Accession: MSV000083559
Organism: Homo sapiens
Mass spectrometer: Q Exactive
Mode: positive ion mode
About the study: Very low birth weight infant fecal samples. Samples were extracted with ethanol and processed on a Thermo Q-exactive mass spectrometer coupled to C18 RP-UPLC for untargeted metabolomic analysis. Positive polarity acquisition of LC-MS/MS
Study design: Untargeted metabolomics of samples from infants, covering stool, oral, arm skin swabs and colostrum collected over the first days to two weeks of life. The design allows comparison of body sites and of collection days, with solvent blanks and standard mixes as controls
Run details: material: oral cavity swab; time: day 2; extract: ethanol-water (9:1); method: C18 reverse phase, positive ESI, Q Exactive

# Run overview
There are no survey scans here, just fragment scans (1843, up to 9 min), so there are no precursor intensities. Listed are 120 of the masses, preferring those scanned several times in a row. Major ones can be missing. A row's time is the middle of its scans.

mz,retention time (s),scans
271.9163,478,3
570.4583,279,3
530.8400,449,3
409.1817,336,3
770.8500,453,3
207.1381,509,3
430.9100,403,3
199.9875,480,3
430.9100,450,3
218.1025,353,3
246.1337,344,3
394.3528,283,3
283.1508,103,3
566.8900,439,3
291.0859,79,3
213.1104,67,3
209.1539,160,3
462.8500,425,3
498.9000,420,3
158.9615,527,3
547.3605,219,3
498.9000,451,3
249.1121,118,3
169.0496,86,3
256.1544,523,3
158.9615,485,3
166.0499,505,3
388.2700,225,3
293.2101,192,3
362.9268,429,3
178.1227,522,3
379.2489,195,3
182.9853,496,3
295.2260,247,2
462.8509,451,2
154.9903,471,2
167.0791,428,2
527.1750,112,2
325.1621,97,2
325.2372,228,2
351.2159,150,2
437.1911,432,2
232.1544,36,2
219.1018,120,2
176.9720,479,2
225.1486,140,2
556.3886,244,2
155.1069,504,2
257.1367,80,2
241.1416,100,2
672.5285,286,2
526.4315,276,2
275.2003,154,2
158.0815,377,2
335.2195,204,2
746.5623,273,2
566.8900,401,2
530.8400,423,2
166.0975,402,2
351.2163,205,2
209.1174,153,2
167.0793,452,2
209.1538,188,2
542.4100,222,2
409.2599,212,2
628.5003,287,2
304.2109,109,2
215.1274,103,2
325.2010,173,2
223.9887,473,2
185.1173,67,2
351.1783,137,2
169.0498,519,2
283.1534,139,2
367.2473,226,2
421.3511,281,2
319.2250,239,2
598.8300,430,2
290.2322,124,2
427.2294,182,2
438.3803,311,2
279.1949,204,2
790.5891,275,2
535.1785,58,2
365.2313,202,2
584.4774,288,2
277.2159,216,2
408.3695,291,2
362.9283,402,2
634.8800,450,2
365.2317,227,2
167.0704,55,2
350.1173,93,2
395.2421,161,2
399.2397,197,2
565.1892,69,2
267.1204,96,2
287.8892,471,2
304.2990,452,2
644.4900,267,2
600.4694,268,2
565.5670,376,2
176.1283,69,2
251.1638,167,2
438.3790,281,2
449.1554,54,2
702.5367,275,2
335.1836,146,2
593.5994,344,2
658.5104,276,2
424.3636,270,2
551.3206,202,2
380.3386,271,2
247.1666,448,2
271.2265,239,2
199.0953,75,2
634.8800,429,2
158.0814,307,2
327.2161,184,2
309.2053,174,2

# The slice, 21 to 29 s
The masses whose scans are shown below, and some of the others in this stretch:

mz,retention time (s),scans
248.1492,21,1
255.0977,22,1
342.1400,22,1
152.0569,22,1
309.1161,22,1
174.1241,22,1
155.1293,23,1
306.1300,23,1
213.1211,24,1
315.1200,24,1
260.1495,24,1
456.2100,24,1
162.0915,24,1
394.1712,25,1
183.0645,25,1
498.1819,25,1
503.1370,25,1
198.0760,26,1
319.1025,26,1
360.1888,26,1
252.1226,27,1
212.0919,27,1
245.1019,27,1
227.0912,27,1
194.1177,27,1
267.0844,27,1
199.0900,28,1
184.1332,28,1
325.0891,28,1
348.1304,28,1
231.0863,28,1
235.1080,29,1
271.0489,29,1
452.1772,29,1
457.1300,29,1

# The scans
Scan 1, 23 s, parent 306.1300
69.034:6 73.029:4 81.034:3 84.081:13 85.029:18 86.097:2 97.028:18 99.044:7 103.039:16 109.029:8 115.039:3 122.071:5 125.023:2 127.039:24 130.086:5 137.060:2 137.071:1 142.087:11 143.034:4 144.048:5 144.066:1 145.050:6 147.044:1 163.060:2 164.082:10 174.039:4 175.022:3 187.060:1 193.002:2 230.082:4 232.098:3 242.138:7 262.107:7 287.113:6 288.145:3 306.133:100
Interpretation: Small ions: 144.066 C6H10NO3+, 142.087 C7H12NO2+, 122.071 C6H8N3+, 115.039 C5H7O3+, 109.029 C6H5O2+, 103.039 C4H7O3+, 99.044 C5H7O2+, 86.097 C5H12N+, 85.029 C4H5O2+, 84.081 C5H10N+, 81.034 C5H5O+, 73.029 C3H5O2+, 69.034 C4H5O+. Possible markers: 84.081 (lysine or pipecolate immonium).

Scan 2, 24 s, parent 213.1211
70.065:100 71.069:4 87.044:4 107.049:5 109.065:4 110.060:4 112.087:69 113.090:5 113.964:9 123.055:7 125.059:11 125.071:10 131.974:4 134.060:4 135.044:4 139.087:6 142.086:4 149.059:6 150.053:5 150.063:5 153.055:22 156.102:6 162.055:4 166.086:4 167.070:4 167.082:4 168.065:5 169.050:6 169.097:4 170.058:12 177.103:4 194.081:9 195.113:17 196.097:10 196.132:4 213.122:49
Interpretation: Best ion formula, uncertain: C8H18N2NaO3+. This ion alone may not settle the call. Confidence 0.86.
Peak assignments: 70.065 C4H8N+ loss of C4H10NNaO3 | 87.044 C4H7O2+ loss of C4H11N2NaO | 107.049 C7H7O+ | 125.059 C7H9O2+ | 125.071 C6H9N2O+ | 139.087 C7H11N2O+ | 142.086 C7H12NO2+ | 156.102 C8H14NO2+ | 213.122 C8H18N2NaO3+ precursor

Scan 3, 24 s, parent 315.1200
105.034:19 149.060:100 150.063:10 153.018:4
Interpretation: Tentative formulas, best first: C13H19N2O7+, score 0.12.

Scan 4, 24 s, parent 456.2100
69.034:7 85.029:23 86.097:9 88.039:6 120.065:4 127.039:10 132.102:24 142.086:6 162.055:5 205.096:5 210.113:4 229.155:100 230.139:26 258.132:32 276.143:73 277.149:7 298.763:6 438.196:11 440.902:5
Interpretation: Ion C18H34NO12+, likely [M+H]+ of C18H33NO12; structure open. This scan alone may not settle the call. Confidence 0.74.
Peak assignments: 69.034 C4H5O+ | 85.029 C4H5O2+ | 86.097 C5H12N+ | 88.039 C3H6NO2+ | 120.065 C4H10NO3+ | 127.039 C6H7O3+ | 132.102 C6H14NO2+ | 142.086 C7H12NO2+ | 162.055 C9H8NO2+ | 210.113 C11H16NO3+ | 230.139 C11H20NO4+ | 276.143 C12H22NO6+ loss of C6H12O6 | 438.196 C18H32NO11+ loss of H2O
Ranked candidates for C18H33NO12 [M+H]+: CC(C)CC(NCC1(O)OC(CO)C(OC2OC(CO)C(O)C(O)C2O)C1O)C(=O)O, p=7% | CC(C)CC(NCC1(O)OCC(O)C(OC2OC(CO)C(O)C(O)C2O)C1O)C(=O)O, p=6% | not listed, p=87%

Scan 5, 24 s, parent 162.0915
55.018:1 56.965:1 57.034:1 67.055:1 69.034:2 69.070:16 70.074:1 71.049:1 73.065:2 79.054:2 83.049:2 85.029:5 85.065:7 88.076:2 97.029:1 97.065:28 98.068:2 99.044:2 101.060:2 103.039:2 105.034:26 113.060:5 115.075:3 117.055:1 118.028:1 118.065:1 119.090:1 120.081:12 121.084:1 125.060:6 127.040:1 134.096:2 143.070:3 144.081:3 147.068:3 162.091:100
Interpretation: Ion C10H12NO+, likely [M+H]+ of C10H11NO; structure open. Confidence 0.85.
Peak assignments: 55.018 C3H3O+ loss of C7H9N | 57.034 C3H5O+ loss of C7H7N | 67.055 C5H7+ loss of C5H5NO | 69.034 C4H5O+ loss of C6H7N | 69.070 C5H9+ loss of C5H3NO | 71.049 C4H7O+ loss of C6H5N | 73.065 C4H9O+ loss of C6H3N | 79.054 C6H7+ loss of C4H5NO | 83.049 C5H7O+ loss of C5H5N | 85.065 C5H9O+ loss of C5H3N | 97.065 C6H9O+ loss of C4H3N | 105.034 C7H5O+ loss of C3H7N | 118.028 C7H4NO+ loss of C3H8 | 118.065 C8H8N+ loss of C2H4O | 120.081 C8H10N+ loss of C2H2O | 134.096 C9H12N+ loss of CO | 144.081 C10H10N+ loss of H2O | 162.091 C10H12NO+ precursor

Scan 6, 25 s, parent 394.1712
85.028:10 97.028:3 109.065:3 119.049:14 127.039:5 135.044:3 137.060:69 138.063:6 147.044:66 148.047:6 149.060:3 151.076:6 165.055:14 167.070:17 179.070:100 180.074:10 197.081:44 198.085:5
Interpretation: Ion C16H28NO10+, likely [M+NH4]+ of C16H24O10; structure open. Confidence 0.96.
Peak assignments: 85.028 C4H5O2+ | 119.049 C8H7O+ | 127.039 C6H7O3+ | 137.060 C8H9O2+ | 147.044 C9H7O2+ | 151.076 C9H11O2+ | 165.055 C9H9O3+ | 167.070 C9H11O3+ | 179.070 C10H11O3+ | 197.081 C10H13O4+ loss of C6H15NO6
Ranked candidates for C16H24O10 [M+NH4]+: Guaiacylglycerol 2-glucoside, COc1cc(C(O)C(CO)OC2OC(CO)C(O)C(O)C2O)ccc1O, p=6% | COc1cc(C(O)C(O)CO)ccc1OC1OC(CO)C(O)C(O)C1O, p=6% | not listed, p=88%

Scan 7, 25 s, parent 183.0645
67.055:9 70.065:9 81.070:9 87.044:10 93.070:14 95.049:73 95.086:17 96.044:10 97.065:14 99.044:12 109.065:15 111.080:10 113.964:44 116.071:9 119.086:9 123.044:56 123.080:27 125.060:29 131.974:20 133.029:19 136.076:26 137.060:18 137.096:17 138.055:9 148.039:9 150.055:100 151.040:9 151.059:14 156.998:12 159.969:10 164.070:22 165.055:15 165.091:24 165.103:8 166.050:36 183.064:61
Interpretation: Precursor loses H2O to 165.055, CH2O2 to 137.060, C2H4O2 to 123.044, C2H2O3 to 109.065. Small ions: 138.055 C7H8NO2+, 99.044 C5H7O2+, 97.065 C6H9O+, 95.086 C7H11+, 93.070 C7H9+, 87.044 C4H7O2+, 81.070 C6H9+, 67.055 C5H7+.

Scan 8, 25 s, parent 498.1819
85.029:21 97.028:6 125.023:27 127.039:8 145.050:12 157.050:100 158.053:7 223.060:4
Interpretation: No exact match. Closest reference: Orcinol gentiobioside, Cc1cc(O)cc(OC2OC(COC3OC(CO)C(O)C(O)C3O)C(O)C(O)C2O)c1 ([M+NH4]+ 466.1919), shifted by +31.9898 (+O2). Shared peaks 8, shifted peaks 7. So [M+NH4]+ of C19H28O14. Likely change: two more oxygens. The link is tentative.
Peak assignments: 85.029 C4H5O2+ | 97.028 C5H5O2+ | 127.039 C6H7O3+ | 145.050 C6H9O4+ | 157.050 C7H9O4+ | 223.060 C11H11O5+

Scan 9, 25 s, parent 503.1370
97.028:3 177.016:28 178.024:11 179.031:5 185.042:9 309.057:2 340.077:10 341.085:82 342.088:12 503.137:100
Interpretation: Comes out with scan 8, and together they fit one molecule, C19H28O14, as [M+NH4]+ there and [M+Na]+ here. So this ion is probably C19H28NaO14+.
Peak assignments: 177.016 C7H6NaO4+ | 178.024 C7H7NaO4+• | 179.031 C7H8NaO4+ | 185.042 C6H10NaO5+ | 340.077 C13H17NaO9+• | 341.085 C13H18NaO9+ loss of C6H10O5 | 503.137 C19H28NaO14+ precursor
Ranked candidates for C19H28O14 [M+Na]+: COc1cc(O)cc(OC2OC(CO)C(O)C(O)C2O)c1OC1OC(CO)C(O)C(O)C1O (in silico), p=11% | COc1c(OC2OC(CO)C(O)C(O)C2O)ccc(OC2OC(CO)C(O)C(O)C2O)c1O (in silico), p=4% | COc1cc(OC2OC(CO)C(O)C(O)C2O)cc(O)c1OC1OC(CO)C(O)C(O)C1O (in silico), p=4% | not listed, p=81%

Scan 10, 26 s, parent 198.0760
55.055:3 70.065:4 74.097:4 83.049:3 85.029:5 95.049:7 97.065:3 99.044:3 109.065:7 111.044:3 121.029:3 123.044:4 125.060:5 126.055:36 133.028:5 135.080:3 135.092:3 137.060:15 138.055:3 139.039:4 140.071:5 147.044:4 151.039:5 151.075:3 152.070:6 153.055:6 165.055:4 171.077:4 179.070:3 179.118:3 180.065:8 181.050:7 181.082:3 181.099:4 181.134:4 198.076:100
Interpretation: Ion C9H12NO4+, likely [M+H]+ of C9H11NO4; structure open. Confidence 0.75.
Peak assignments: 55.055 C4H7+ loss of C5H5NO4 | 70.065 C4H8N+ loss of C5H4O4 | 83.049 C5H7O+ loss of C4H5NO3 | 85.029 C4H5O2+ loss of C5H7NO2 | 95.049 C6H7O+ loss of C3H5NO3 | 97.065 C6H9O+ loss of C3H3NO3 | 99.044 C5H7O2+ loss of C4H5NO2 | 109.065 C7H9O+ loss of C2H3NO3 | 111.044 C6H7O2+ loss of C3H5NO2 | 121.029 C7H5O2+ loss of C2H7NO2 | 123.044 C7H7O2+ loss of C2H5NO2 | 125.060 C7H9O2+ loss of C2H3NO2 | 126.055 C6H8NO2+ loss of C3H4O2 | 133.028 C8H5O2+ | 137.060 C8H9O2+ loss of CH3NO2 | 138.055 C7H8NO2+ loss of C2H4O2 | 139.039 C7H7O3+ loss of C2H5NO | 140.071 C7H10NO2+ loss of C2H2O2 | 151.039 C8H7O3+ loss of CH5NO | 152.070 C8H10NO2+ loss of CH2O2 | 153.055 C8H9O3+ loss of CH3NO | 180.065 C9H10NO3+ loss of H2O | 181.050 C9H9O4+ loss of NH3 | 198.076 C9H12NO4+ precursor

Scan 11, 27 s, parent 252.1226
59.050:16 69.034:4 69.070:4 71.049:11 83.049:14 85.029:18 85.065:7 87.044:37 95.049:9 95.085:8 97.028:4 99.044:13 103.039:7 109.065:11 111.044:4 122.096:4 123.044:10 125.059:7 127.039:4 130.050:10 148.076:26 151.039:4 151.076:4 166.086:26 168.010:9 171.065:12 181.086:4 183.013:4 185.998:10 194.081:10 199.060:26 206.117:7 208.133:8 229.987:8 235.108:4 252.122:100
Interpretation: Ion formula C13H18NO4+; adduct and structure open. Confidence 0.91.
Peak assignments: 59.050 C3H7O+ loss of C10H11NO3 | 69.034 C4H5O+ loss of C9H13NO3 | 69.070 C5H9+ loss of C8H9NO4 | 71.049 C4H7O+ loss of C9H11NO3 | 83.049 C5H7O+ loss of C8H11NO3 | 85.029 C4H5O2+ loss of C9H13NO2 | 85.065 C5H9O+ loss of C8H9NO3 | 87.044 C4H7O2+ loss of C9H11NO2 | 95.049 C6H7O+ loss of C7H11NO3 | 95.085 C7H11+ loss of C6H7NO4 | 97.028 C5H5O2+ loss of C8H13NO2 | 99.044 C5H7O2+ loss of C8H11NO2 | 103.039 C4H7O3+ loss of C9H11NO | 109.065 C7H9O+ loss of C6H9NO3 | 111.044 C6H7O2+ loss of C7H11NO2 | 122.096 C8H12N+ loss of C5H6O4 | 123.044 C7H7O2+ loss of C6H11NO2 | 125.059 C7H9O2+ loss of C6H9NO2 | 127.039 C6H7O3+ loss of C7H11NO | 130.050 C5H8NO3+ loss of C8H10O | 148.076 C9H10NO+ loss of C4H8O3 | 151.039 C8H7O3+ loss of C5H11NO | 151.076 C9H11O2+ loss of C4H7NO2 | 166.086 C9H12NO2+ loss of C4H6O2 | 171.065 C8H11O4+ loss of C5H7N | 181.086 C10H13O3+ loss of C3H5NO | 194.081 C10H12NO3+ loss of C3H6O | 206.117 C12H16NO2+ loss of CH2O2 | 208.133 C12H18NO2+ loss of CO2 | 252.122 C13H18NO4+ precursor

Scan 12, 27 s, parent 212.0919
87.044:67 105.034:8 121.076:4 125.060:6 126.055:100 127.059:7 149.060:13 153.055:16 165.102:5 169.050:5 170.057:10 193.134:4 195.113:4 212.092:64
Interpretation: Ion formula C10H14NO4+; adduct and structure open. Confidence 0.99. Likely class: Pyridines and derivatives.
Peak assignments: 87.044 C4H7O2+ loss of C6H7NO2 | 105.034 C7H5O+ loss of C3H9NO3 | 125.060 C7H9O2+ loss of C3H5NO2 | 126.055 C6H8NO2+ loss of C4H6O2 | 149.060 C9H9O2+ loss of CH5NO2 | 153.055 C8H9O3+ loss of C2H5NO | 169.050 C8H9O4+ loss of C2H5N | 212.092 C10H14NO4+ precursor
Ranked candidates for C10H13NO4 [M+H]+: 4-(3-hydroxy-2-methyl-4-oxo-1-pyridinyl)butanoic acid, Cc1c(O)c(=O)ccn1CCCC(=O)O, p=27% | not listed, p=73%

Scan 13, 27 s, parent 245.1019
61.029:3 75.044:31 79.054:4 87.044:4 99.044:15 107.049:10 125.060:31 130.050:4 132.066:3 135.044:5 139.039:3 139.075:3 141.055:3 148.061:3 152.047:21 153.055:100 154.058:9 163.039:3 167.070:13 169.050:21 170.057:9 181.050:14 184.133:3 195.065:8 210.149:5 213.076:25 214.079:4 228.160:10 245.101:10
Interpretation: Ion C11H17O6+, likely [M+H]+ of C11H16O6; structure open. Confidence 0.95.
Peak assignments: 75.044 C3H7O2+ loss of C8H10O4 | 99.044 C5H7O2+ loss of C6H10O4 | 107.049 C7H7O+ loss of C4H10O5 | 125.060 C7H9O2+ loss of C4H8O4 | 135.044 C8H7O2+ | 152.047 C8H8O3+• | 153.055 C8H9O3+ loss of C3H8O3 | 167.070 C9H11O3+ loss of C2H6O3 | 169.050 C8H9O4+ loss of C3H8O2 | 181.050 C9H9O4+ | 195.065 C10H11O4+ | 213.076 C10H13O5+ loss of CH4O | 245.101 C11H17O6+ precursor

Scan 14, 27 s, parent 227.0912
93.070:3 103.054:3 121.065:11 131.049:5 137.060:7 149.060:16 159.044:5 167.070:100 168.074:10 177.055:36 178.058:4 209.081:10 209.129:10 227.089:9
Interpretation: Ion C11H15O5+, likely [M+H]+ of C11H14O5; structure open. Confidence 0.97.
Peak assignments: 121.065 C8H9O+ loss of C3H6O4 | 131.049 C9H7O+ | 137.060 C8H9O2+ loss of C3H6O3 | 149.060 C9H9O2+ loss of C2H6O3 | 159.044 C10H7O2+ | 167.070 C9H11O3+ loss of C2H4O2 | 177.055 C10H9O3+ | 209.081 C11H13O4+ loss of H2O | 227.089 C11H15O5+ precursor

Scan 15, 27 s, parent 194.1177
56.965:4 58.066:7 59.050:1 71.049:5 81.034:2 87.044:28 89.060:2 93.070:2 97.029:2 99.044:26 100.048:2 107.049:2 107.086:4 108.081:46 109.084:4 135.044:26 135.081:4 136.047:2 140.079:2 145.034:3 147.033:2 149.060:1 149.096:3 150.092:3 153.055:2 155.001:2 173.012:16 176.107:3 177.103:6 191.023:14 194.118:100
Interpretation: Ion formula C11H16NO2+; adduct and structure open. Confidence 0.99.
Peak assignments: 58.066 C3H8N+ loss of C8H8O2 | 71.049 C4H7O+ loss of C7H9NO | 87.044 C4H7O2+ loss of C7H9N | 99.044 C5H7O2+ loss of C6H9N | 107.049 C7H7O+ loss of C4H9NO | 107.086 C8H11+ loss of C3H5NO2 | 108.081 C7H10N+ loss of C4H6O2 | 135.044 C8H7O2+ loss of C3H9N | 135.081 C9H11O+ loss of C2H5NO | 149.096 C10H13O+ loss of CH3NO | 150.092 C9H12NO+ loss of C2H4O | 176.107 C11H14NO+ loss of H2O | 194.118 C11H16NO2+ precursor

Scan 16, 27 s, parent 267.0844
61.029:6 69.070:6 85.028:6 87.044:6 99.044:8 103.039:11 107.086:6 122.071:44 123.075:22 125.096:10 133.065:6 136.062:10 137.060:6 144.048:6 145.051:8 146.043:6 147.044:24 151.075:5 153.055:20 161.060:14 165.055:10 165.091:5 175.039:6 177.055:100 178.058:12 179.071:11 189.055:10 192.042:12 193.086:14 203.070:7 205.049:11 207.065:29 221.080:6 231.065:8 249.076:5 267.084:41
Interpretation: Elutes with scan 13, and the two masses fit one molecule, C11H16O6, as [M+H]+ there and [M+Na]+ here. So this ion is probably C11H16NaO6+.
Peak assignments: 61.029 C2H5O2+ | 69.070 C5H9+ loss of C6H7NaO6 | 85.028 C4H5O2+ loss of C7H11NaO4 | 87.044 C4H7O2+ loss of C7H9NaO4 | 99.044 C5H7O2+ loss of C6H9NaO4 | 103.039 C4H7O3+ loss of C7H9NaO3 | 107.086 C8H11+ loss of C3H5NaO6 | 125.096 C8H13O+ loss of C3H3NaO5 | 133.065 C9H9O+ | 137.060 C8H9O2+ loss of C3H7NaO4 | 147.044 C9H7O2+ | 151.075 C9H11O2+ loss of C2H5NaO4 | 153.055 C8H9O3+ loss of C3H7NaO3 | 161.060 C10H9O2+ | 165.055 C9H9O3+ | 165.091 C10H13O2+ loss of CH3NaO4 | 175.039 C10H7O3+ | 177.055 C10H9O3+ | 179.071 C10H11O3+ | 189.055 C11H9O3+ | 193.086 C11H13O3+ | 207.065 C11H11O4+ | 267.084 C11H16NaO6+ precursor

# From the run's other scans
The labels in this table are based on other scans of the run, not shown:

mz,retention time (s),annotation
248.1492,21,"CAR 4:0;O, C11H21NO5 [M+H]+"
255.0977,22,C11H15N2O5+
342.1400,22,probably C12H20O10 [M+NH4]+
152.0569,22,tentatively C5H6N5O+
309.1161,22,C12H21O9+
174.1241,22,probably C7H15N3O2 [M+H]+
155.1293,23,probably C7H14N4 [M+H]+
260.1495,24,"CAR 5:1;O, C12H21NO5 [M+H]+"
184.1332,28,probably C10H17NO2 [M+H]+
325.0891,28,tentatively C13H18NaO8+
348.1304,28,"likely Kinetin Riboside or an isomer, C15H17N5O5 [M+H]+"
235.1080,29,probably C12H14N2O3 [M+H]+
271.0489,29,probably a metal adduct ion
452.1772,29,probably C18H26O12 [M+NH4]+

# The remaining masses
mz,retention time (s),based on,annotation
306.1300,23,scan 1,unassigned
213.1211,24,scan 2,tentatively C8H18N2NaO3+
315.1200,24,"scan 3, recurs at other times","unassigned (perhaps background, or a peak's tail)"
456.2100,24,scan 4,probably C18H33NO12 [M+H]+
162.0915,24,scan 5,probably C10H11NO [M+H]+
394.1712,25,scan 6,probably C16H24O10 [M+NH4]+
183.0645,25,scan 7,unassigned
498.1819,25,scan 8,probably C19H28O14 [M+NH4]+
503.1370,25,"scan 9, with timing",probably [M+Na]+ of the molecule that gives 498.1819 (C19H28O14)
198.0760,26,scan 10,probably C9H11NO4 [M+H]+
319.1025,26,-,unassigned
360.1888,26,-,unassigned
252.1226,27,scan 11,C13H18NO4+
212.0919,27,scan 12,C10H14NO4+
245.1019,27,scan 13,probably C11H16O6 [M+H]+
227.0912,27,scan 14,probably C11H14O5 [M+H]+
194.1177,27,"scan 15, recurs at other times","C11H16NO2+ (perhaps background, or a peak's tail)"
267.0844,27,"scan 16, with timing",probably [M+Na]+ of the molecule that gives 245.1019 (C11H16O6)
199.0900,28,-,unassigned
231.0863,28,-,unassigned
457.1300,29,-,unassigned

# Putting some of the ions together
- At 25 s, 2 masses probably come from one molecule, C19H28O14: 498.1819 [M+NH4]+ and 503.1370 [M+Na]+.
- At 27 s, 2 masses probably come from one molecule, C11H16O6: 245.1019 [M+H]+ and 267.0844 [M+Na]+.